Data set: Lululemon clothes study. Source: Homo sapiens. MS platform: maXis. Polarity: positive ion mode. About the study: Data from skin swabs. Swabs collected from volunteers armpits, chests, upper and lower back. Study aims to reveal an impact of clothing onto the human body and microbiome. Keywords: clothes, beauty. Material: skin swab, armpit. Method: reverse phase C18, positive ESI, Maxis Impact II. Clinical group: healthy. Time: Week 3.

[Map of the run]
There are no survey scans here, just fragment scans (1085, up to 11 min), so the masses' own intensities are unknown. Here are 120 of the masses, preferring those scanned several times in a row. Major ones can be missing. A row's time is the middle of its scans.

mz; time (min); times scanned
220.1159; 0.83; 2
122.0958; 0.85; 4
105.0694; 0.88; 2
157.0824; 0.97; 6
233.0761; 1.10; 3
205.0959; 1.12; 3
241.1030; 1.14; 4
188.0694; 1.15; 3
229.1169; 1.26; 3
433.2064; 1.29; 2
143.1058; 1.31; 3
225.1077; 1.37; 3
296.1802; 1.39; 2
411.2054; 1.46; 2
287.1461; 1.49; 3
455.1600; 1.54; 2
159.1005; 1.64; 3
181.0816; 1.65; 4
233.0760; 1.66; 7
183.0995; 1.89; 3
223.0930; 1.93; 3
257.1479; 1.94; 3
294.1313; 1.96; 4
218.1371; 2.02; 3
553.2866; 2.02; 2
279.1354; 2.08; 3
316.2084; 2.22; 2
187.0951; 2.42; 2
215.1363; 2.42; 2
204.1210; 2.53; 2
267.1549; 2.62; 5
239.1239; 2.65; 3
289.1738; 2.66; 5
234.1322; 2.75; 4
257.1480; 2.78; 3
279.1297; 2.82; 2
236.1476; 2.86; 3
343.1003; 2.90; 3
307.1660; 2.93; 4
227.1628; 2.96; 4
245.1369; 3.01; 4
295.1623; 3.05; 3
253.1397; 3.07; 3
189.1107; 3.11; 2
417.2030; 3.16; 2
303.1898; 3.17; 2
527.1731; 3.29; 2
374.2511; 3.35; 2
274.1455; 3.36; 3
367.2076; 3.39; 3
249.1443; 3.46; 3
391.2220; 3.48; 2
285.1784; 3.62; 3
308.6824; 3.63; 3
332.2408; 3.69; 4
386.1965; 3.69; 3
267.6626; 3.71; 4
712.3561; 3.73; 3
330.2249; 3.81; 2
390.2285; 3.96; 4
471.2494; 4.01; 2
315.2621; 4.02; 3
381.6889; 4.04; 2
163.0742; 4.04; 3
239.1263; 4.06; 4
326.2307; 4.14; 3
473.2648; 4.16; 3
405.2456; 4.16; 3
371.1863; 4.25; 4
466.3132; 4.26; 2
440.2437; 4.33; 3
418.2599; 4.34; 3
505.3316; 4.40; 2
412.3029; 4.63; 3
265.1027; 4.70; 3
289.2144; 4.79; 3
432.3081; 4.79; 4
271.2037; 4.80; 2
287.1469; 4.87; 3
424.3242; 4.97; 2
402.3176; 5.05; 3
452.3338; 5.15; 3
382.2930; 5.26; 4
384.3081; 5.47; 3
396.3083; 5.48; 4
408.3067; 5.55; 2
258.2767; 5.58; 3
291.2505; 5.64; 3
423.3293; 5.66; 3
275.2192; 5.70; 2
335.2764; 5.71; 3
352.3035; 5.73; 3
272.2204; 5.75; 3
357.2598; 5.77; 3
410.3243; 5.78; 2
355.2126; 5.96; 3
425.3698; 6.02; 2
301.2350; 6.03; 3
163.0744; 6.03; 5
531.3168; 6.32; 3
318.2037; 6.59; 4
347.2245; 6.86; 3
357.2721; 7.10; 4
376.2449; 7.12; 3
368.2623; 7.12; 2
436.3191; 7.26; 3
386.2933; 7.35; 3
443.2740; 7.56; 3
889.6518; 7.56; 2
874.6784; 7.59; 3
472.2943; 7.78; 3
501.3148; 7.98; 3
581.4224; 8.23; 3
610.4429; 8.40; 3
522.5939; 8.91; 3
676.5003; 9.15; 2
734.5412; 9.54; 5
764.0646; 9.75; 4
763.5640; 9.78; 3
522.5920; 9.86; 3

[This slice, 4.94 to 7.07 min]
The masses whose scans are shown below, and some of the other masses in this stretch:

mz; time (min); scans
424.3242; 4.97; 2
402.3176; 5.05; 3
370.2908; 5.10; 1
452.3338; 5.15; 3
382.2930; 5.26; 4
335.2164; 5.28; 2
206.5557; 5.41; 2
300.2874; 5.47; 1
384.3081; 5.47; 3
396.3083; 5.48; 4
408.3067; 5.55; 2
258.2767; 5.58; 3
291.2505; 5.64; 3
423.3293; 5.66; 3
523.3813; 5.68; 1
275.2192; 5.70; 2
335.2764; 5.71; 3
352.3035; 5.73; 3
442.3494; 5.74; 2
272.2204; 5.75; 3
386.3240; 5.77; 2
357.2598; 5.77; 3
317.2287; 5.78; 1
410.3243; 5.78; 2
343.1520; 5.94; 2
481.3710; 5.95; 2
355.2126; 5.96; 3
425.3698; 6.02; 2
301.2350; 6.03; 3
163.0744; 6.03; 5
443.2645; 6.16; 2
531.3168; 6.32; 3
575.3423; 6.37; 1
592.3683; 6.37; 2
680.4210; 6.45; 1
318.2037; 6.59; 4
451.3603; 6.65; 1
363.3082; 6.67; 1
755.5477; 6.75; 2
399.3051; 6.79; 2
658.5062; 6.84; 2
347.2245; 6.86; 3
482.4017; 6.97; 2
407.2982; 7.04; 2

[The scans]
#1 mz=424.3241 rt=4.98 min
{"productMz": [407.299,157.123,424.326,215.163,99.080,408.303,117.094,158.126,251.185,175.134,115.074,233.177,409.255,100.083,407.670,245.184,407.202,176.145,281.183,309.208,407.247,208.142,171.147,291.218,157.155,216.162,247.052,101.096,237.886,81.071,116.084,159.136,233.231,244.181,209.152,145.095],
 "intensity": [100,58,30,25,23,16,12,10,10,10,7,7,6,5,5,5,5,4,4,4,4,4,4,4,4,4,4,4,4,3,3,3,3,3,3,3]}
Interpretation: Ion C21H46NO7+, likely [M+NH4]+ of C21H42O7; structure open. (p = 0.91).
Peak formulas, by exact mass: 424.326 C21H46NO7+ (precursor); 407.299 C21H43O7+ (loss of NH3); 251.185 C12H27O5+; 215.163 C12H23O3+; 176.145 C12H18N+; 175.134 C9H19O3+; 157.123 C9H17O2+; 115.074 C6H11O2+; 99.080 C6H11O+
Structure candidates for C21H42O7 [M+NH4]+, most likely first: 0.48 C=CCOCC(C)OCC(C)OCC(C)OCC(C)OCC(C)OCC(C)O; 0.03 1,5,9,13,17,21,25-heptaoxacyclooctacosane, C1COCCCOCCCOCCCOCCCOCCCOCCCOC1; 0.49 none of these

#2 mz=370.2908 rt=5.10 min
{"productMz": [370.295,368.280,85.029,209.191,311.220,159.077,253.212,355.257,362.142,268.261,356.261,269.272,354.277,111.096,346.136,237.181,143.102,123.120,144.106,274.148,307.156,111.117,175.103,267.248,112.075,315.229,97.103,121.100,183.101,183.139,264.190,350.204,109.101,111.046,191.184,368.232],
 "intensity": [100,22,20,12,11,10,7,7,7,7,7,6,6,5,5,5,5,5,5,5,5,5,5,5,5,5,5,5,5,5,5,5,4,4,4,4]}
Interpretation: Tentative composition C21H40NO4+. A better scan would help confirm this.

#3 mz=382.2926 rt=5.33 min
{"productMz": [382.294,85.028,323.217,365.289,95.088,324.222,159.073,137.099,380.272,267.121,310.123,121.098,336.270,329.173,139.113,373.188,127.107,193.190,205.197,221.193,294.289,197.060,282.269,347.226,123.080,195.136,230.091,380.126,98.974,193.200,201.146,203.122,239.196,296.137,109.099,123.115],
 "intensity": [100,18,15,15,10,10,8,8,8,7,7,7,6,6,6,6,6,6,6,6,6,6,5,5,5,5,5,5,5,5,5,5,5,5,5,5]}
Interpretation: Lipid: CAR 15:2 (C22H39NO4, [M+H]+).
Peak formulas, by exact mass: 382.294 C22H40NO4+ (precursor); 205.197 C15H25+; 195.136 C12H19O2+; 139.113 C9H15O+; 123.115 C9H15+; 123.080 C8H11O+; 109.099 C8H13+; 85.028 C4H5O2+

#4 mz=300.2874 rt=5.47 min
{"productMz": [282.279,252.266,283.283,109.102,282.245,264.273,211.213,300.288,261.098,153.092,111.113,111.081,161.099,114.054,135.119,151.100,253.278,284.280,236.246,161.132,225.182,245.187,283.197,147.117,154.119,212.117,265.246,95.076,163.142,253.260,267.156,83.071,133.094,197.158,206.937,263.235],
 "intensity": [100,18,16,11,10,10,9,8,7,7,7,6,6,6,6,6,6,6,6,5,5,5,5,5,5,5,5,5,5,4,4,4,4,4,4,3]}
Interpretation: Composition C18H38NO2+; not identified further. (p = 0.98).
Peak formulas, by exact mass: 300.288 C18H38NO2+ (precursor); 282.279 C18H36NO+ (loss of H2O); 161.132 C12H17+; 147.117 C11H15+; 135.119 C10H15+; 111.081 C7H11O+; 109.102 C8H13+

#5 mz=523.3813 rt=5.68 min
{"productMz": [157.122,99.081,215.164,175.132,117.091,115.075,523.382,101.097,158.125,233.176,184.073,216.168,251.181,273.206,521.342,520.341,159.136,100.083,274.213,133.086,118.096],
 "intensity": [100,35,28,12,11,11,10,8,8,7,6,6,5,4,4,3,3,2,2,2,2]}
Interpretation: Ion C27H55O9+, likely [M+H]+ of C27H54O9; structure open. (p = 0.96). Class: Organooxygen compounds.
Peak formulas, by exact mass: 523.382 C27H55O9+ (precursor); 251.181 C19H23+; 233.176 C12H25O4+; 215.164 C12H23O3+; 175.132 C9H19O3+; 157.122 C9H17O2+; 117.091 C6H13O2+; 115.075 C6H11O2+; 101.097 C6H13O+; 99.081 C6H11O+
Structure candidates for C27H54O9 [M+H]+, most likely first: 0.14 C=CCOCC(C)OCC(C)OCC(C)OCC(C)OCC(C)OCC(C)OCC(C)OCC(C)O (in silico); 0.04 C=CCOC(C)COC(C)COC(C)COC(C)COC(C)COC(C)COC(C)COC(C)CO (in silico); 0.82 none of these

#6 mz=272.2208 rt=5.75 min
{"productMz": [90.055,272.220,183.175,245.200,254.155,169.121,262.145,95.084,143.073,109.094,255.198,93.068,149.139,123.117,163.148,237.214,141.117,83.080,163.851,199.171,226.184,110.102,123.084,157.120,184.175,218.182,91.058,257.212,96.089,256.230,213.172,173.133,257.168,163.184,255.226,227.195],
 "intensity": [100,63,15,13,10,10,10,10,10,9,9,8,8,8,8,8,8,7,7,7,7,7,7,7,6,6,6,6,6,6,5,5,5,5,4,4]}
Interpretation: Ion C15H30NO3+, likely [M+H]+ of C15H29NO3; structure open. (p = 0.79).
Peak formulas, by exact mass: 272.220 C15H30NO3+ (precursor); 255.198 C15H27O3+ (loss of NH3); 199.171 C12H23O2+ (loss of C3H7NO); 183.175 C12H23O+ (loss of C3H7NO2); 173.133 C13H17+; 169.121 C10H17O2+; 163.148 C12H19+; 123.117 C9H15+; 95.084 C7H11+; 90.055 C3H8NO2+

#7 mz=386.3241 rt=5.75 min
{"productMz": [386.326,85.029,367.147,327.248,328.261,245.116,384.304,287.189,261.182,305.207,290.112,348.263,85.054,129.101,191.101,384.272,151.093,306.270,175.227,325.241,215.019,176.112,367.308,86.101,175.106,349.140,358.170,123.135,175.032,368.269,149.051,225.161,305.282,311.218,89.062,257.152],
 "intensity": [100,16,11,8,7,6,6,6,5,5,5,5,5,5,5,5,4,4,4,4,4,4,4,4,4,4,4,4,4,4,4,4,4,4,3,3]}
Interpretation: Tentative composition C22H44NO4+. A better scan would help confirm this.

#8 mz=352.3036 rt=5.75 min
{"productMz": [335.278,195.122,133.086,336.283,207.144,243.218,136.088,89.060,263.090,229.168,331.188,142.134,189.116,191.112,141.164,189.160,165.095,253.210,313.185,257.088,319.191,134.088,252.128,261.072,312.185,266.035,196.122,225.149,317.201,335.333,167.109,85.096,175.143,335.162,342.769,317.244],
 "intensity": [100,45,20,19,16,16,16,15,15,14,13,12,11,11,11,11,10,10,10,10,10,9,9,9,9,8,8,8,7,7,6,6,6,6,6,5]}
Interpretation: Tentative composition C18H42NO5+. (p = 0.58).
Peak formulas, by exact mass: 335.278 C18H39O5+ (loss of NH3); 195.122 C8H19O5+; 141.164 C10H21+
Structure candidates for C18H38O5 [M+NH4]+, most likely first: 0.44 2-[2-[2-(2-decoxyethoxy)ethoxy]ethoxy]ethanol, CCCCCCCCCCOCCOCCOCCOCCO; 0.56 none of these

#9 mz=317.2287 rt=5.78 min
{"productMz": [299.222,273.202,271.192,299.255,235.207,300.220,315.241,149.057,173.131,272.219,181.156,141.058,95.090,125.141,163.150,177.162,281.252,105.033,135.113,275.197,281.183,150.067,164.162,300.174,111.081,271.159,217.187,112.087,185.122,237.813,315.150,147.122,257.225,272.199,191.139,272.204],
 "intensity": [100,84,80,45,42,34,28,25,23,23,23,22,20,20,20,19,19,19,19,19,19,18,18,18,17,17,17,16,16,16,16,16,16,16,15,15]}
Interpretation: Composition C17H33O5+; not identified further. A better scan would help confirm this. Much of the strong signal is not assigned to this ion.

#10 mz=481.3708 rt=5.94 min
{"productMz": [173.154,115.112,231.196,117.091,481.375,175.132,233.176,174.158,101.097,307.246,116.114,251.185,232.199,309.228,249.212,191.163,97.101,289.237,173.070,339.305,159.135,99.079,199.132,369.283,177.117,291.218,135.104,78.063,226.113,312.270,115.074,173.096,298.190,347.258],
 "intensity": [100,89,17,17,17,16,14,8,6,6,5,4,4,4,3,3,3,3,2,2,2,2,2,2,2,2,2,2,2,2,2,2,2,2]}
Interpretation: Ion C25H53O8+, likely [M+H]+ of C25H52O8; structure open. (p = 0.98).
Peak formulas, by exact mass: 481.375 C25H53O8+ (precursor); 307.246 C16H35O5+; 233.176 C12H25O4+; 231.196 C13H27O3+; 175.132 C9H19O3+; 173.154 C10H21O2+; 117.091 C6H13O2+; 115.112 C7H15O+; 101.097 C6H13O+
Structure candidates for C25H52O8 [M+H]+, most likely first: 0.15 CCCCOCC(C)OCC(C)OCC(C)OCC(C)OCC(C)OCC(C)OCC(C)O; 0.15 CC(C)COC(C)COC(C)COC(C)COC(C)COC(C)COC(C)COC(C)CO; 0.06 CCCCOC(C)COC(C)COC(C)COC(C)COC(C)COC(C)COC(C)CO; 0.04 CCC(C)OCC(C)OCC(C)OCC(C)OCC(C)OCC(C)OCC(C)OCC(C)O; 0.60 none of these

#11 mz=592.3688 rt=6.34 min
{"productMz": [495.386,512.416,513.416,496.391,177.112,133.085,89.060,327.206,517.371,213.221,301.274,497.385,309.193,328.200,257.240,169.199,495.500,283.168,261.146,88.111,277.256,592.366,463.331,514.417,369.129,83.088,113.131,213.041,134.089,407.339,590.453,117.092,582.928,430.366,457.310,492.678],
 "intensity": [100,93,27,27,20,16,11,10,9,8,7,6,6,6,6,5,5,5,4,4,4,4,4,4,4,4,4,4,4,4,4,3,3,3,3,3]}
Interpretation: Tentatively CCCCCCCCCCCCOCCOCCOCCOCCOCCOCCOCCOS(=O)(=O)O or a related isomer (C26H54O11S, [M+NH4]+).

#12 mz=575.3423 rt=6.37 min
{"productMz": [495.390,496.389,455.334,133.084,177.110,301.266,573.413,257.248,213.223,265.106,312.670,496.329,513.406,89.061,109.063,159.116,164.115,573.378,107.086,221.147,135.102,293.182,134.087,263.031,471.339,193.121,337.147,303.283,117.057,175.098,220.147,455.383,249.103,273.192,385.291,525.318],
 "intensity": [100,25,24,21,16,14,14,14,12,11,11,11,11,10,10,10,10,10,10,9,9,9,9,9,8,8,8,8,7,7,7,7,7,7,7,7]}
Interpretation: Appears at about the same time as scan 11, and together they fit one molecule, C26H54O11S, as [M+NH4]+ there and [M+H]+ here. The ion is then C26H55O11S+.
Peak formulas, by exact mass: 495.390 C26H55O8+ (loss of SO3); 257.248 C16H33O2+; 213.223 C14H29O+; 193.121 C12H17O2+; 177.110 C8H17O4+; 175.098 C8H15O4+; 159.116 C12H15+; 135.102 C6H15O3+; 109.063 C7H9O+; 107.086 C8H11+; 89.061 C4H9O2+

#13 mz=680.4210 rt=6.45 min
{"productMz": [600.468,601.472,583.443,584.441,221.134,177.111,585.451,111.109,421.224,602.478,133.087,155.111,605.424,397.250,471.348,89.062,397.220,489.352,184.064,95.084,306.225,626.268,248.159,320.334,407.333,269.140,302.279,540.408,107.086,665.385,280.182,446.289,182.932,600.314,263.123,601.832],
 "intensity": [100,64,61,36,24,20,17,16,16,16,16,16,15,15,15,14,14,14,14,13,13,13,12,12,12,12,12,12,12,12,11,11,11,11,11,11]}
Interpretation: Precursor loses SO3 to 600.468. Fragments with one fitting formula: 107.086 C8H11+.

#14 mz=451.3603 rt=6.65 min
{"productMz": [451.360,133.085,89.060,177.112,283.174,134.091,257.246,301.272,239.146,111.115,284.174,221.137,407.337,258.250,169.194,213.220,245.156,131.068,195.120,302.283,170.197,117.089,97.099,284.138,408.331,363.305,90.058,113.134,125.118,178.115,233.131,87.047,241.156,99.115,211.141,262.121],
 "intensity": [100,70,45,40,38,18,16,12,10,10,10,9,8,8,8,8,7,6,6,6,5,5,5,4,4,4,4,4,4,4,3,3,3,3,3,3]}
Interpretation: Ion C24H51O7+, likely [M+H]+ of C24H50O7; structure open. (p = 0.97).
Peak formulas, by exact mass: 451.360 C24H51O7+ (precursor); 407.337 C22H47O6+ (loss of C2H4O); 301.272 C18H37O3+; 283.174 C12H27O7+; 257.246 C16H33O2+; 213.220 C14H29O+; 169.194 C12H25+; 113.134 C8H17+; 111.115 C8H15+; 97.099 C7H13+
Structure candidates for C24H50O7 [M+H]+, most likely first: 0.46 Hexaethylene glycol monododecyl ether, CCCCCCCCCCCCOCCOCCOCCOCCOCCOCCO; 0.54 none of these

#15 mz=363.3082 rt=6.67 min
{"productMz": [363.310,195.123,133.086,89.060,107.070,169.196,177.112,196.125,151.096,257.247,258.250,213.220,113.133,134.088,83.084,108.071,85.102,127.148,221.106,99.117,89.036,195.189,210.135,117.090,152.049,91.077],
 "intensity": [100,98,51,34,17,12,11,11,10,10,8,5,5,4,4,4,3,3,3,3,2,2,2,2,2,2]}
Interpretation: [M+H]+ of C20H42O5. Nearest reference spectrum 3,6,9,12-Tetraoxatetracosan-1-ol, CCCCCCCCCCCCOCCOCCOCCOCCO; the fit is partial, so an isomer is as likely. The spectrum does not place double bonds or branches.
Peak formulas, by exact mass: 363.310 C20H43O5+ (precursor); 257.247 C16H33O2+; 213.220 C14H29O+; 195.123 C8H19O5+; 169.196 C12H25+; 151.096 C6H15O4+

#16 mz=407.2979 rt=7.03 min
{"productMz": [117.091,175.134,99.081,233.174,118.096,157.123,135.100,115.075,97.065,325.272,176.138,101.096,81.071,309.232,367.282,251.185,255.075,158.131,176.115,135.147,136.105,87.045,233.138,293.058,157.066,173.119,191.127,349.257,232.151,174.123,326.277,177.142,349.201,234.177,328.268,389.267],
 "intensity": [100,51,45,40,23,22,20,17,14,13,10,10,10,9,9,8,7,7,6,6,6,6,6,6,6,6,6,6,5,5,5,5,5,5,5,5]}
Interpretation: Composition C21H43O7+; not identified further. (p = 0.99).
Peak formulas, by exact mass: 349.257 C18H37O6+ (loss of C3H6O); 325.272 C20H37O3+; 251.185 C12H27O5+; 233.174 C12H25O4+; 233.138 C11H21O5+; 191.127 C9H19O4+; 175.134 C9H19O3+; 173.119 C9H17O3+; 157.123 C9H17O2+; 157.066 C11H9O+; 135.100 C6H15O3+; 117.091 C6H13O2+; 115.075 C6H11O2+; 101.096 C6H13O+; 99.081 C6H11O+; 97.065 C6H9O+; 87.045 C4H7O2+; 81.071 C6H9+
Structure candidates, most likely first: 0.07 PPG (7), CC(O)COC(C)COC(C)COC(C)COC(C)COC(C)COC(C)CO as [M+H-H2O]+; 0.03 C=CCOCC(C)OCC(C)OCC(C)OCC(C)OCC(C)OCC(C)O as [M+H]+; 0.90 none of these

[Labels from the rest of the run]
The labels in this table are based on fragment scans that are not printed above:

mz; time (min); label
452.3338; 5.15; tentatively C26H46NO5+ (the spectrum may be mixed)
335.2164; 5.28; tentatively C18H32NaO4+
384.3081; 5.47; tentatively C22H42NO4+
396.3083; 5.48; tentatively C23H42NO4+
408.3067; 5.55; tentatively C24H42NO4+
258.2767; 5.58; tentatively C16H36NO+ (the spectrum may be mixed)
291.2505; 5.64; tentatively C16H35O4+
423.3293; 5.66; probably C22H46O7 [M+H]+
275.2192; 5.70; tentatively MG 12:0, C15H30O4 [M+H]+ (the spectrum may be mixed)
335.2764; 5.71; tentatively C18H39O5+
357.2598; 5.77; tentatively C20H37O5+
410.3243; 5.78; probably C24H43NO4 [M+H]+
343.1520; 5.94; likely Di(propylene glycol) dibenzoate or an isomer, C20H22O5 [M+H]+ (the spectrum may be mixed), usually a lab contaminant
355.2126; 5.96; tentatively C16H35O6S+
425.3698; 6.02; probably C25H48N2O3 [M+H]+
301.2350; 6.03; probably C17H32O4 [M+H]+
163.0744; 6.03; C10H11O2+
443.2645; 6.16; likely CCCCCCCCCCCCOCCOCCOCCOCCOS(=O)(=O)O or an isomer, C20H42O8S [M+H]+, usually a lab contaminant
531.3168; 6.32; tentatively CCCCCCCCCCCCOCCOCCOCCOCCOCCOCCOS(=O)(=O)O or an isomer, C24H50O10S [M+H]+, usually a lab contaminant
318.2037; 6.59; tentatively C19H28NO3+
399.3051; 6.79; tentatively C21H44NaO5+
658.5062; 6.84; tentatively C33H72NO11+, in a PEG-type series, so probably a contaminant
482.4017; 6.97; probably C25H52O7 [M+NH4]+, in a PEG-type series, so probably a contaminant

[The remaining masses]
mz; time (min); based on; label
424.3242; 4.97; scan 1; probably C21H42O7 [M+NH4]+
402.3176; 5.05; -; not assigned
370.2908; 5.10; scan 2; tentatively C21H40NO4+
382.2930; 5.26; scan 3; CAR 15:2, C22H39NO4 [M+H]+
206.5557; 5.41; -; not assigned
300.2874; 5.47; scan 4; C18H38NO2+
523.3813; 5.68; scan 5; probably C27H54O9 [M+H]+
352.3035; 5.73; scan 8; tentatively C18H42NO5+
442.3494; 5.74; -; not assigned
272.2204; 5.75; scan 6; probably C15H29NO3 [M+H]+
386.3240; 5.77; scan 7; tentatively C22H44NO4+
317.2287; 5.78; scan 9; probably C17H33O5+ (the spectrum may be mixed)
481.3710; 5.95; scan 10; probably C25H52O8 [M+H]+
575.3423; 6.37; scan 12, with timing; probably [M+H]+ of the molecule that gives 592.3683 (tentatively CCCCCCCCCCCCOCCOCCOCCOCCOCCOCCOCCOS(=O)(=O)O or an isomer), usually a lab contaminant
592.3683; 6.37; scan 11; tentatively CCCCCCCCCCCCOCCOCCOCCOCCOCCOCCOCCOS(=O)(=O)O or an isomer, C26H54O11S [M+NH4]+, usually a lab contaminant
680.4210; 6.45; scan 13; not assigned
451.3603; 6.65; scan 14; probably C24H50O7 [M+H]+
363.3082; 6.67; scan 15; tentatively 3,6,9,12-Tetraoxatetracosan-1-ol or an isomer, C20H42O5 [M+H]+, usually a lab contaminant
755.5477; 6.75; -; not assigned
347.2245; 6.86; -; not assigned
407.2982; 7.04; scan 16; C21H43O7+

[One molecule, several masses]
- At 6.37 min, 2 masses probably come from one molecule, tentatively CCCCCCCCCCCCOCCOCCOCCOCCOCCOCCOCCOS(=O)(=O)O or an isomer (C26H54O11S), usually a lab contaminant: 592.3683 [M+NH4]+ and 575.3423 [M+H]+.